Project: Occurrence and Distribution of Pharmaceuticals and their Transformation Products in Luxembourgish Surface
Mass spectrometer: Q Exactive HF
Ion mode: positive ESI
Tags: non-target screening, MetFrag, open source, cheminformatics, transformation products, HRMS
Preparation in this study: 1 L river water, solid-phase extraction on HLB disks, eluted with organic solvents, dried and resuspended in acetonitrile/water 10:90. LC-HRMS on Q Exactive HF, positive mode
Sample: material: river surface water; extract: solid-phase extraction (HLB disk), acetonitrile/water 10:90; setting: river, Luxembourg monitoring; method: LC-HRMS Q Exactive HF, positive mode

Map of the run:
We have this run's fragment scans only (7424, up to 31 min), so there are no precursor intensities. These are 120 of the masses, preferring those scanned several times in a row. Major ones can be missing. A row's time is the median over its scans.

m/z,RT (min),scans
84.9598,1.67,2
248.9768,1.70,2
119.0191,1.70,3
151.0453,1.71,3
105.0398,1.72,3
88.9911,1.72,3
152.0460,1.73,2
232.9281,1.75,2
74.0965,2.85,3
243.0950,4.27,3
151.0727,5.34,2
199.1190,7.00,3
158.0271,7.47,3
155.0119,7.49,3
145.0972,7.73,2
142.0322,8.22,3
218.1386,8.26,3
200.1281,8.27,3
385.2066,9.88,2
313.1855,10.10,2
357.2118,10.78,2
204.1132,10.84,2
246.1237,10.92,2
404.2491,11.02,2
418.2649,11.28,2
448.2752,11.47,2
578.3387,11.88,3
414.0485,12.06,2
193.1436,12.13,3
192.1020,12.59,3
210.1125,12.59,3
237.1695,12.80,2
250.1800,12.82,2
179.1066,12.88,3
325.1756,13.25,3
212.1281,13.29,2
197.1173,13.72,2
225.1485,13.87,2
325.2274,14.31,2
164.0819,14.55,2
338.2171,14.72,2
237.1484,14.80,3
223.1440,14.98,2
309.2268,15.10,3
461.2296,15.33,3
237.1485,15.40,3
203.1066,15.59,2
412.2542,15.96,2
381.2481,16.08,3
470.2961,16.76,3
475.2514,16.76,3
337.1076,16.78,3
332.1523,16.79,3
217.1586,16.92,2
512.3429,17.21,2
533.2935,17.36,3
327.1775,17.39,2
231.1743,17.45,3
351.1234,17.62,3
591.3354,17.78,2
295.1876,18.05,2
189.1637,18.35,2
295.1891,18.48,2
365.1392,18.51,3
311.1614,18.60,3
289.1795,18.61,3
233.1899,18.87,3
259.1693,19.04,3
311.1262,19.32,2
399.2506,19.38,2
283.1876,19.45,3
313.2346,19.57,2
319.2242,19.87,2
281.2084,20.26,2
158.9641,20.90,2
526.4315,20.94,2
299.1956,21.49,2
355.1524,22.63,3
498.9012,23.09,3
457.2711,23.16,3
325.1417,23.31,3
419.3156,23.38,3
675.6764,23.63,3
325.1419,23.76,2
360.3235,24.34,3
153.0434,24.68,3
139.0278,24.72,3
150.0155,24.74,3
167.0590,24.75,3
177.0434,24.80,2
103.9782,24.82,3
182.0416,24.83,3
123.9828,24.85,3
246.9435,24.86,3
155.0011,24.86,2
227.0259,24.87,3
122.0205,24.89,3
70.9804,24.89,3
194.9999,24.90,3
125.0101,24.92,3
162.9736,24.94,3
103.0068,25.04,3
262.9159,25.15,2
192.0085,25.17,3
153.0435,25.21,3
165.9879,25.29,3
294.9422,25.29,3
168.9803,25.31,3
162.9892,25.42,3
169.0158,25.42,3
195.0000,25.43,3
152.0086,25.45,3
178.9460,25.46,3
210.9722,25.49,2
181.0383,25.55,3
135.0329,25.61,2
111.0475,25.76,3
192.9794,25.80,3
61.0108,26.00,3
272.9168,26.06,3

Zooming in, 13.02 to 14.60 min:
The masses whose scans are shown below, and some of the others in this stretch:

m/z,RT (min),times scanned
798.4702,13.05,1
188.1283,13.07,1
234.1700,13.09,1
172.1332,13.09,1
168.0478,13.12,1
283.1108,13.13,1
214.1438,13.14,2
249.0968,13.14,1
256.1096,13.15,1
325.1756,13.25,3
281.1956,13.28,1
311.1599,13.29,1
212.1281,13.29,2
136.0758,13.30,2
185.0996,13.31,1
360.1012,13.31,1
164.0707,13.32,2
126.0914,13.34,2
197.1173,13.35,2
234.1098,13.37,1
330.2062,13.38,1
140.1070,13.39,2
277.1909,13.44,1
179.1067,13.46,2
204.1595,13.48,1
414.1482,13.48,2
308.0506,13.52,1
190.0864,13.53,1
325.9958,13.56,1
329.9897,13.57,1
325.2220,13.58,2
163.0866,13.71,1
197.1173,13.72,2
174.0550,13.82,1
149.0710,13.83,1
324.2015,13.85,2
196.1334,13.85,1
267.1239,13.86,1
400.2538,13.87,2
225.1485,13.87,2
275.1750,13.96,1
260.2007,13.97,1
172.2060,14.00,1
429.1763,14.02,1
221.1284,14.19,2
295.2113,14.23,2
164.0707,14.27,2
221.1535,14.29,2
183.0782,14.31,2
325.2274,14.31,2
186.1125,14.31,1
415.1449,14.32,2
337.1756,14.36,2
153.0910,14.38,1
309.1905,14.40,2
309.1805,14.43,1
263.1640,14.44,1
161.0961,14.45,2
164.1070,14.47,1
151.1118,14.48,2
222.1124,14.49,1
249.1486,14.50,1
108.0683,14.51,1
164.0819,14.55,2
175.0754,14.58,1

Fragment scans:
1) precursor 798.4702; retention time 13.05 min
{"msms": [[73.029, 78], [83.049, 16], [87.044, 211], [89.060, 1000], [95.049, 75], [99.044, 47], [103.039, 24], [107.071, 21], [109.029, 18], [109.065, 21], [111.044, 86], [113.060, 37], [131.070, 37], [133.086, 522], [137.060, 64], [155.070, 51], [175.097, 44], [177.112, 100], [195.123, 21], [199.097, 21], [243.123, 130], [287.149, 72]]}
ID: Low-mass fragments fit 155.070 C8H11O3+, 133.086 C6H13O3+, 111.044 C6H7O2+, 95.049 C6H7O+, 89.060 C4H9O2+, 87.044 C4H7O2+, 73.029 C3H5O2+.

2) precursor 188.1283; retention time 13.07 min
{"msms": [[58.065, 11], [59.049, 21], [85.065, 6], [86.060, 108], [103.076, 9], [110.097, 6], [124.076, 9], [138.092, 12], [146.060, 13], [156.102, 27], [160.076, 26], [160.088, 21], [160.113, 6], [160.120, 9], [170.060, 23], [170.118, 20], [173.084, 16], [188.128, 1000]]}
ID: Ion formula C9H18NO3+; adduct and structure open. Possibly formed in the source.
Fragment ions: 58.065: C3H8N+ | 59.049: C3H7O+ | 85.065: C5H9O+ | 86.060: C4H8NO+ | 103.076: C5H11O2+ (C4H7NO lost) | 110.097: C7H12N+ (C2H6O3 lost) | 124.076: C7H10NO+ | 138.092: C8H12NO+ | 156.102: C8H14NO2+ (CH4O lost) | 170.118: C9H16NO2+ (H2O lost) | 188.128: C9H18NO3+ (precursor)

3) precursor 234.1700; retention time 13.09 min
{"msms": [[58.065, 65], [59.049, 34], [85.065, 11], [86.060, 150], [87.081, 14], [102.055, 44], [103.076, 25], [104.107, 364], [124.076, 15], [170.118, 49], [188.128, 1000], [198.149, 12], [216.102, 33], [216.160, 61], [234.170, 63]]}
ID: Ion formula C11H24NO4+; adduct and structure open. Class: Organooxygen compounds.
Fragment ions: 58.065: C3H8N+ | 86.060: C4H8NO+ | 102.055: C4H8NO2+ | 104.107: C5H14NO+ | 170.118: C9H16NO2+ | 188.128: C9H18NO3+ (C2H6O lost) | 216.160: C11H22NO3+ (H2O lost) | 234.170: C11H24NO4+ (precursor)

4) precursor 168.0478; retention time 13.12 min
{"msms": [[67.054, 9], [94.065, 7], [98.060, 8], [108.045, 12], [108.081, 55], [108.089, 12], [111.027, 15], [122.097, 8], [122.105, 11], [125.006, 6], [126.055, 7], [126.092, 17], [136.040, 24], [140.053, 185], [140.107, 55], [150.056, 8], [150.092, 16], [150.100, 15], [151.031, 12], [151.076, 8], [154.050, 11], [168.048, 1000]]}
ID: Neutral losses: CO to 140.053. Low-mass fragments fit 108.081 C7H10N+, 108.045 C6H6NO+.

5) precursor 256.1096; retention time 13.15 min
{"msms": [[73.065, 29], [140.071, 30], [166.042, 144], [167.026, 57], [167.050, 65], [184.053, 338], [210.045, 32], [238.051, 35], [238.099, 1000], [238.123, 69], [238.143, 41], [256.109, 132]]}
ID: Formula C13H18ClNO2, ion [M+H]+. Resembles Radafaxine (c1(C2(O)OCC(C)(C)NC2C)cccc(Cl)c1) but not peak for peak; possibly an isomer. Could also be hydroxybupropion (CC(NC(C)(C)CO)C(=O)c1cccc(Cl)c1). Compound class: Organoheterocyclic compounds / Oxazinanes.
Fragment ions: 166.042: C9H9ClN+ (C4H10O2 lost) | 167.026: C9H8ClO+ (C4H11NO lost) | 184.053: C9H11ClNO+ (C4H8O lost) | 238.099: C13H17ClNO+ (H2O lost) | 256.109: C13H19ClNO2+ (precursor)

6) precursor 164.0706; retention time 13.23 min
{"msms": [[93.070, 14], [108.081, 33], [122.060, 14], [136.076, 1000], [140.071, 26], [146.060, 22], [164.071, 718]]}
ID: Ion formula C9H10NO2+; adduct and structure open.
Fragment ions: 136.076: C8H10NO+ (CO lost) | 164.071: C9H10NO2+ (precursor)

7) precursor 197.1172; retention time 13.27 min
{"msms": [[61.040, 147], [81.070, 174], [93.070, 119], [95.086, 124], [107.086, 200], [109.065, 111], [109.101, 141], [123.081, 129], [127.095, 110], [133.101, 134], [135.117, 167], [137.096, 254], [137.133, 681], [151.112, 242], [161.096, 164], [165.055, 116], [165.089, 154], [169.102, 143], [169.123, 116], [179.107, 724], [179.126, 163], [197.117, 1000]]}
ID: Ion formula C11H17O3+; adduct and structure open. Class: Benzofurans.
Fragment ions: 81.070: C6H9+ | 93.070: C7H9+ | 95.086: C7H11+ | 107.086: C8H11+ (C3H6O3 lost) | 109.065: C7H9O+ (C4H8O2 lost) | 109.101: C8H13+ (C3H4O3 lost) | 123.081: C8H11O+ (C3H6O2 lost) | 133.101: C10H13+ (CH2O2 + H2O lost) | 135.117: C10H15+ (CH2O3 lost) | 137.096: C9H13O+ (C2H4O2 lost) | 151.112: C10H15O+ (CH2O2 lost) | 161.096: C11H13O+ (2 H2O lost) | 169.123: C10H17O2+ (CO lost) | 179.107: C11H15O2+ (H2O lost) | 197.117: C11H17O3+ (precursor)

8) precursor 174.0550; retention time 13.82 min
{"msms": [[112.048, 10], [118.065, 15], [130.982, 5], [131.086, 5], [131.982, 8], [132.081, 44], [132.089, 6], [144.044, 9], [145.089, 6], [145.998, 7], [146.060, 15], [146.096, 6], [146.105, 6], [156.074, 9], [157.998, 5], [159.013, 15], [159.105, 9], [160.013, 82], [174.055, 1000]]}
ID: Tentative composition C10H8NO2+.

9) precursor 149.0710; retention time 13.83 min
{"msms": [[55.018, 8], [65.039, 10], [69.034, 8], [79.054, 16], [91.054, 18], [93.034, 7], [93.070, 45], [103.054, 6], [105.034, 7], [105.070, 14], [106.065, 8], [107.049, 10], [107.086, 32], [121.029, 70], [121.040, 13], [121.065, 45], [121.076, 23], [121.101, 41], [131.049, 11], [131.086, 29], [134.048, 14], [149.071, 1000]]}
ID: Ion formula C8H9N2O+; adduct and structure open.

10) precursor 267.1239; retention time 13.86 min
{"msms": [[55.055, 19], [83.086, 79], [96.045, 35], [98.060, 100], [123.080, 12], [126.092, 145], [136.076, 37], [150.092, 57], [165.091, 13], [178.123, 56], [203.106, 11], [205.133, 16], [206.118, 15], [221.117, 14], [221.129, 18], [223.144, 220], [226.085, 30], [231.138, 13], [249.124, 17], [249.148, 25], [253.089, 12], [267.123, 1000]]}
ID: Low-mass fragments fit 150.092 C9H12NO+, 126.092 C7H12NO+, 98.060 C5H8NO+, 83.086 C6H11+, 55.055 C4H7+.

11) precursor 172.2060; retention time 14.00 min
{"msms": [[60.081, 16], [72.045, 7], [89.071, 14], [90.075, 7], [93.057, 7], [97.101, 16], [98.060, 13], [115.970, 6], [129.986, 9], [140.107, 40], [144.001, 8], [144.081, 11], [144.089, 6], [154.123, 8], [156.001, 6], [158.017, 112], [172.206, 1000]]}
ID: Tentative composition C11H26N+.

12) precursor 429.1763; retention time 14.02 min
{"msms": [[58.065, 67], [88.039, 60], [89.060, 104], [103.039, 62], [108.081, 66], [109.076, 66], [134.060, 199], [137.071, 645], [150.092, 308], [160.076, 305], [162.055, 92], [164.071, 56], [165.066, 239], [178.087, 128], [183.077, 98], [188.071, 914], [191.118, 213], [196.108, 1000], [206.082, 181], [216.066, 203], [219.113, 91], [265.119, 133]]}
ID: Ranked ion formulas (unconfirmed): C21H25N4O6+ 0.19. Low-mass fragments fit 150.092 C9H12NO+, 137.071 C7H9N2O+, 109.076 C6H9N2+, 108.081 C7H10N+, 103.039 C4H7O3+, 89.060 C4H9O2+, 88.039 C3H6NO2+, 58.065 C3H8N+.

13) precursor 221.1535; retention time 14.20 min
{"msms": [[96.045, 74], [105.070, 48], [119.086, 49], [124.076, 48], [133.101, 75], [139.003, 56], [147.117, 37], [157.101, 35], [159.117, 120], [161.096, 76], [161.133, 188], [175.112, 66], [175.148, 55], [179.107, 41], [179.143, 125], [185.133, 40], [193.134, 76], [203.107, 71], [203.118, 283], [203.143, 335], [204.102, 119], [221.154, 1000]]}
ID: Ion formula C14H21O2+; adduct and structure open.
Fragment ions: 105.070: C8H9+ | 119.086: C9H11+ | 133.101: C10H13+ (C4H8O2 lost) | 147.117: C11H15+ (C3H6O2 lost) | 157.101: C12H13+ | 159.117: C12H15+ (C2H6O2 lost) | 161.096: C11H13O+ (C3H8O lost) | 161.133: C12H17+ (C2H4O2 lost) | 175.112: C12H15O+ (C2H6O lost) | 175.148: C13H19+ (CH2O2 lost) | 179.107: C11H15O2+ (C3H6 lost) | 179.143: C12H19O+ (C2H2O lost) | 185.133: C14H17+ (2 H2O lost) | 203.143: C14H19O+ (H2O lost) | 221.154: C14H21O2+ (precursor)

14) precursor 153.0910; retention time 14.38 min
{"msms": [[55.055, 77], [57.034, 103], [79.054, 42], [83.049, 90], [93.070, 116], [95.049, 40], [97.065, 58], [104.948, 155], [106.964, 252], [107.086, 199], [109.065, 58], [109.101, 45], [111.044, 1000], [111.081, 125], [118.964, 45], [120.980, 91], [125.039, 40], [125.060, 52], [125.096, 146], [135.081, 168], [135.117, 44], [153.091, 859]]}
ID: Ion formula C9H13O2+; adduct and structure open.
Fragment ions: 55.055: C4H7+ (C5H6O2 lost) | 57.034: C3H5O+ (C6H8O lost) | 79.054: C6H7+ (C3H6O2 lost) | 83.049: C5H7O+ (C4H6O lost) | 93.070: C7H9+ (C2H4O2 lost) | 95.049: C6H7O+ (C3H6O lost) | 97.065: C6H9O+ (C3H4O lost) | 107.086: C8H11+ (CH2O2 lost) | 109.065: C7H9O+ (C2H4O lost) | 109.101: C8H13+ (CO2 lost) | 111.044: C6H7O2+ (C3H6 lost) | 111.081: C7H11O+ (C2H2O lost) | 125.060: C7H9O2+ (C2H4 lost) | 125.096: C8H13O+ (CO lost) | 135.081: C9H11O+ (H2O lost) | 153.091: C9H13O2+ (precursor)

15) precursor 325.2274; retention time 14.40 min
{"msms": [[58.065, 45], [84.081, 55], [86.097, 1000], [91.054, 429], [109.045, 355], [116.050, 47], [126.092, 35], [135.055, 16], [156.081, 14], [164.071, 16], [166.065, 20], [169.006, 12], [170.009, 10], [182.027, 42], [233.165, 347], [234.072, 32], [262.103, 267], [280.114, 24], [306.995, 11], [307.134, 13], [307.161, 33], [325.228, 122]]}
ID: Denatonium, CC[N+](CC)(CC(=O)Nc1c(C)cccc1C)Cc1ccccc1; C21H29N2O, [M]+. No standard was run. Class: Carboxylic acids and derivatives.
Ranked candidates for C21H29N2O [M]+: Denatonium, CC[N+](CC)(CC(=O)Nc1c(C)cccc1C)Cc1ccccc1, p=0.96 | other, p=0.04
Fragment ions: 58.065: C3H8N+ | 84.081: C5H10N+ | 86.097: C5H12N+ | 91.054: C7H7+ benzyl/tropylium | 116.050: C8H6N+ | 233.165: C14H21N2O+ (C7H8 lost) | 325.228: C21H29N2O+ (precursor)

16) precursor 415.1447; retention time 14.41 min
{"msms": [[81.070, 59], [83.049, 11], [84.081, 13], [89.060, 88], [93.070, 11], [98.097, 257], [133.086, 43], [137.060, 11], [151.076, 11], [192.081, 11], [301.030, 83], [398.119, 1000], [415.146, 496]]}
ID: flecainide, O=C(NCC1CCCCN1)c1cc(OCC(F)(F)F)ccc1OCC(F)(F)F; C17H20F6N2O3, [M+H]+. No standard was run.
Ranked candidates for C17H20F6N2O3 [M+H]+: flecainide, O=C(NCC1CCCCN1)c1cc(OCC(F)(F)F)ccc1OCC(F)(F)F, p=0.95 | other, p=0.05
Fragment ions: 81.070: C6H9+ | 98.097: C6H12N+ from *CC1CCCCN1 | 301.030: C11H7F6O3+ from *C(=O)c1cc(OCC(F)(F)F)ccc1OCC(F)(F)F | 398.119: C17H18F6NO3+ (NH3 lost) | 415.146: C17H21F6N2O3+ (precursor)

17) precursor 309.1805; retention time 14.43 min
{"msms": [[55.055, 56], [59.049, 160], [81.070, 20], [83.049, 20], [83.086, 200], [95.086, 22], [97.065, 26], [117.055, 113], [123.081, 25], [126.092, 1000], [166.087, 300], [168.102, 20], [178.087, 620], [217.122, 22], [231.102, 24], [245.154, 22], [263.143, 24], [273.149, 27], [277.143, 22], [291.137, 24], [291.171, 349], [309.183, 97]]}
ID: Ion formula C16H25N2O4+; adduct and structure open.
Fragment ions: 55.055: C4H7+ | 59.049: C3H7O+ | 83.086: C6H11+ | 117.055: C5H9O3+ | 126.092: C7H12NO+ | 166.087: C9H12NO2+ | 178.087: C10H12NO2+ | 291.171: C16H23N2O3+ (H2O lost) | 309.183: C16H25N2O4+ (precursor)

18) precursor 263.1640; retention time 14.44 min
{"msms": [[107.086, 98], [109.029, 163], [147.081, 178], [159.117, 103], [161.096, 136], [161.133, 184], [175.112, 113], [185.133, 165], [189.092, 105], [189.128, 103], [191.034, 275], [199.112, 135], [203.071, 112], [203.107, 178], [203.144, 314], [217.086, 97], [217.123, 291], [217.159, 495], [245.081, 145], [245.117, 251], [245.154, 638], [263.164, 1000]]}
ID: Ion formula C16H23O3+; adduct and structure open.
Fragment ions: 107.086: C8H11+ | 109.029: C6H5O2+ | 147.081: C10H11O+ | 159.117: C12H15+ | 161.096: C11H13O+ | 161.133: C12H17+ | 175.112: C12H15O+ (C4H8O2 lost) | 185.133: C14H17+ (C2H6O3 lost) | 189.092: C12H13O2+ (C4H10O lost) | 189.128: C13H17O+ (C3H6O2 lost) | 199.112: C14H15O+ | 203.107: C13H15O2+ (C3H8O lost) | 203.144: C14H19O+ (C2H4O2 lost) | 217.123: C14H17O2+ (C2H6O lost) | 217.159: C15H21O+ (CH2O2 lost) | 245.154: C16H21O2+ (H2O lost) | 263.164: C16H23O3+ (precursor)

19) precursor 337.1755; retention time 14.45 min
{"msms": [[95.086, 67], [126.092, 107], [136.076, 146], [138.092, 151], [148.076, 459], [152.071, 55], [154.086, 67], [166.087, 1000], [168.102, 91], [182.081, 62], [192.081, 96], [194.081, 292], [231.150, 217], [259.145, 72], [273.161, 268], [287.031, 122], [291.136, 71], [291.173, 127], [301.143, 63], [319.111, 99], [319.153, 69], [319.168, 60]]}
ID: Likely formula C17H24N2O5 ([M+H]+, ion C17H25N2O5+).
Fragment ions: 95.086: C7H11+ | 126.092: C7H12NO+ | 136.076: C8H10NO+ | 138.092: C8H12NO+ | 148.076: C9H10NO+ | 152.071: C8H10NO2+ | 154.086: C8H12NO2+ | 166.087: C9H12NO2+ | 168.102: C9H14NO2+ | 182.081: C9H12NO3+ | 192.081: C14H10N+ | 194.081: C10H12NO3+ | 231.150: C14H19N2O+ | 259.145: C15H19N2O2+ (C2H6O3 lost) | 273.161: C16H21N2O2+ (CH2O2 + H2O lost)

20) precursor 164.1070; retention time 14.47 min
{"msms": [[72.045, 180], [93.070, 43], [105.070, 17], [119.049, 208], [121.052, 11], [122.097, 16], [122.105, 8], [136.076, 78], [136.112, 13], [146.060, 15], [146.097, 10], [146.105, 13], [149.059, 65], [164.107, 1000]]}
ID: Likely formula C10H13NO ([M+H]+, ion C10H14NO+).
Fragment ions: 72.045: C3H6NO+ (C7H8 lost) | 93.070: C7H9+ (C3H5NO lost) | 105.070: C8H9+ (C2H5NO lost) | 119.049: C8H7O+ (C2H7N lost) | 122.097: C8H12N+ (C2H2O lost) | 136.076: C8H10NO+ (C2H4 lost) | 136.112: C9H14N+ (CO lost) | 146.097: C10H12N+ (H2O lost) | 164.107: C10H14NO+ (precursor)

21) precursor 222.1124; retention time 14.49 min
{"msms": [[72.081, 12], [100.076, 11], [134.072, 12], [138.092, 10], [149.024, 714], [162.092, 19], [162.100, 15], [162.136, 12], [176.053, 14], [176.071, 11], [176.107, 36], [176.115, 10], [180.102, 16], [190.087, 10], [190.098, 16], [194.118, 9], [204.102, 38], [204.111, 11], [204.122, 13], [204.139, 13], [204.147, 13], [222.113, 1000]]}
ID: Ion formula C12H16NO3+; adduct and structure open.
Fragment ions: 149.024: C8H5O3+ (C4H11N lost) | 176.107: C11H14NO+ (CH2O2 lost) | 204.102: C12H14NO2+ (H2O lost) | 222.113: C12H16NO3+ (precursor)

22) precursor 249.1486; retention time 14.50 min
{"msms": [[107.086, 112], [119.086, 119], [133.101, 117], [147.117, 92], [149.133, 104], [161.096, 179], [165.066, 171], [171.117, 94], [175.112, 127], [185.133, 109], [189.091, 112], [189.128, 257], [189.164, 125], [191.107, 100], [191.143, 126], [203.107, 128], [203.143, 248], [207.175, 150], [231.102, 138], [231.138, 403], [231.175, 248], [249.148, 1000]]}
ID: Likely formula C15H20O3 ([M+H]+, ion C15H21O3+). Class: Prenol lipids.
Fragment ions: 107.086: C8H11+ | 119.086: C9H11+ | 133.101: C10H13+ | 147.117: C11H15+ | 149.133: C11H17+ | 161.096: C11H13O+ (C4H8O2 lost) | 171.117: C13H15+ (C2H6O3 lost) | 175.112: C12H15O+ (C3H6O2 lost) | 185.133: C14H17+ (CH2O2 + H2O lost) | 189.091: C12H13O2+ (C3H8O lost) | 189.128: C13H17O+ (C2H4O2 lost) | 191.107: C12H15O2+ (C3H6O lost) | 191.143: C13H19O+ (C2H2O2 lost) | 203.107: C13H15O2+ (C2H6O lost) | 203.143: C14H19O+ (CH2O2 lost) | 231.138: C15H19O2+ (H2O lost) | 249.148: C15H21O3+ (precursor)

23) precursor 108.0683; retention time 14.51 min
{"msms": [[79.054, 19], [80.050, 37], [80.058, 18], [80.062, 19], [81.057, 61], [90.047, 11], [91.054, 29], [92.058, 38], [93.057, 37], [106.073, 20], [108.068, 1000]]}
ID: Neutral losses: HCN to 81.057. Low-mass fragments fit 80.050 C5H6N+, 79.054 C6H7+.

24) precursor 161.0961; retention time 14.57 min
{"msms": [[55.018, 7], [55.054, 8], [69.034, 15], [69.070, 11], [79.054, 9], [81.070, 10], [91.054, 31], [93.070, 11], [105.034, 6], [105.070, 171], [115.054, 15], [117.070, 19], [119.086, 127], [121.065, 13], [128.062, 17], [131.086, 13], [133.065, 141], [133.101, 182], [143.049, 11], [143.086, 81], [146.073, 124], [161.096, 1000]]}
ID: Ion formula C11H13O+; adduct and structure open.
Fragment ions: 55.054: C4H7+ | 69.034: C4H5O+ (C7H8 lost) | 69.070: C5H9+ (C6H4O lost) | 79.054: C6H7+ (C5H6O lost) | 81.070: C6H9+ (C5H4O lost) | 91.054: C7H7+ (C4H6O lost) | 93.070: C7H9+ (C4H4O lost) | 105.070: C8H9+ (C3H4O lost) | 115.054: C9H7+ (C2H6O lost) | 117.070: C9H9+ (C2H4O lost) | 119.086: C9H11+ (C2H2O lost) | 121.065: C8H9O+ (C3H4 lost) | 131.086: C10H11+ (CH2O lost) | 133.065: C9H9O+ (C2H4 lost) | 133.101: C10H13+ (CO lost) | 143.086: C11H11+ (H2O lost) | 146.073: C10H10O+• | 161.096: C11H13O+ (precursor)

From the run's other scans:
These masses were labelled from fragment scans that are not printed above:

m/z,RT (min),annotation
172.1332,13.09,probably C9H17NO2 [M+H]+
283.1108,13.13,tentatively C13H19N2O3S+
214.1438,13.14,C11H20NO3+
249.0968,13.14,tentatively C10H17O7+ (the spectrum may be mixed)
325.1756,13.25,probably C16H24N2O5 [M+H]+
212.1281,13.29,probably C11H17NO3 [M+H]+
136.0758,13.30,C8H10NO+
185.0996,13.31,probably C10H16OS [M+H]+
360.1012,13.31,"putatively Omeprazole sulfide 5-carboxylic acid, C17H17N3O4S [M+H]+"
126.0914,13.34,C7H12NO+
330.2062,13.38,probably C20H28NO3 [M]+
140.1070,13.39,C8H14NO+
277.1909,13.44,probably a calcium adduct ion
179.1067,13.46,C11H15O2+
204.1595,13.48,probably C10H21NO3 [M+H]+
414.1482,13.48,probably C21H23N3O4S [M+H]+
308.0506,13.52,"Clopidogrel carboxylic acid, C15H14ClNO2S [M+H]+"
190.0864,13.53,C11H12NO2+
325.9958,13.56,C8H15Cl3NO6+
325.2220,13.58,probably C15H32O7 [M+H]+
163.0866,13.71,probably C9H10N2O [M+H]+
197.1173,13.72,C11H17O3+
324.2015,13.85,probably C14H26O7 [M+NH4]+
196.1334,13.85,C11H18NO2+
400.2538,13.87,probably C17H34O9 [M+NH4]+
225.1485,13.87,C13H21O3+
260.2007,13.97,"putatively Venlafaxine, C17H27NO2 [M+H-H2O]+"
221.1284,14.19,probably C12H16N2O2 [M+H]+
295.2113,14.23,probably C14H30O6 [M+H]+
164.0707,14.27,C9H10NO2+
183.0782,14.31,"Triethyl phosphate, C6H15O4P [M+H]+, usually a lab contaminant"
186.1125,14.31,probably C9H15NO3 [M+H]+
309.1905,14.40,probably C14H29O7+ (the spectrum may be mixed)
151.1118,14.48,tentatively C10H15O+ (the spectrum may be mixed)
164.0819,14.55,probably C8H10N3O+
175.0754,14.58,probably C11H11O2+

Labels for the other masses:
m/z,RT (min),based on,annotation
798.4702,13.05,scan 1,not assigned
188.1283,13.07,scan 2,C9H18NO3+
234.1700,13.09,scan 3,C11H24NO4+
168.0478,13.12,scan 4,not assigned
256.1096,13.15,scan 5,"tentatively Radafaxine or an isomer, C13H18ClNO2 [M+H]+"
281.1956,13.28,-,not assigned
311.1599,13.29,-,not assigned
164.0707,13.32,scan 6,C9H10NO2+
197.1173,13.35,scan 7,C11H17O3+
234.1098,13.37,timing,probably [M+Na]+ of the molecule that gives 212.1281 (C11H17NO3)
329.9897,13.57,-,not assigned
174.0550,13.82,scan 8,tentatively C10H8NO2+
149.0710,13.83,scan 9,probably C8H9N2O+
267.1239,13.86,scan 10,not assigned
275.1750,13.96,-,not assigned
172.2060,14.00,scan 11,tentatively C11H26N+
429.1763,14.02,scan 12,not assigned
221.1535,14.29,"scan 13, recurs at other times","C14H21O2+ (perhaps background, or a peak's tail)"
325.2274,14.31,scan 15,"Denatonium, C21H29N2O [M]+, usually a lab contaminant"
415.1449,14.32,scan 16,"flecainide, C17H20F6N2O3 [M+H]+"
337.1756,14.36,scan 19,probably C17H24N2O5 [M+H]+
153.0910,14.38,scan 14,C9H13O2+
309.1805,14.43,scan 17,C16H25N2O4+
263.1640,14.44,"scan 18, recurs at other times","C16H23O3+ (perhaps background, or a peak's tail)"
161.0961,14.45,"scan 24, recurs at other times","C11H13O+ (perhaps background, or a peak's tail)"
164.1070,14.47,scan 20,probably C10H13NO [M+H]+
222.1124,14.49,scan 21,C12H16NO3+
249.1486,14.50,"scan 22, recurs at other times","probably C15H20O3 [M+H]+ (perhaps background, or a peak's tail)"
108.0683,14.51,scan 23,not assigned

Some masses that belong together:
- At 13.29 min, 2 masses probably come from one molecule, C11H17NO3: 212.1281 [M+H]+ and 234.1098 [M+Na]+.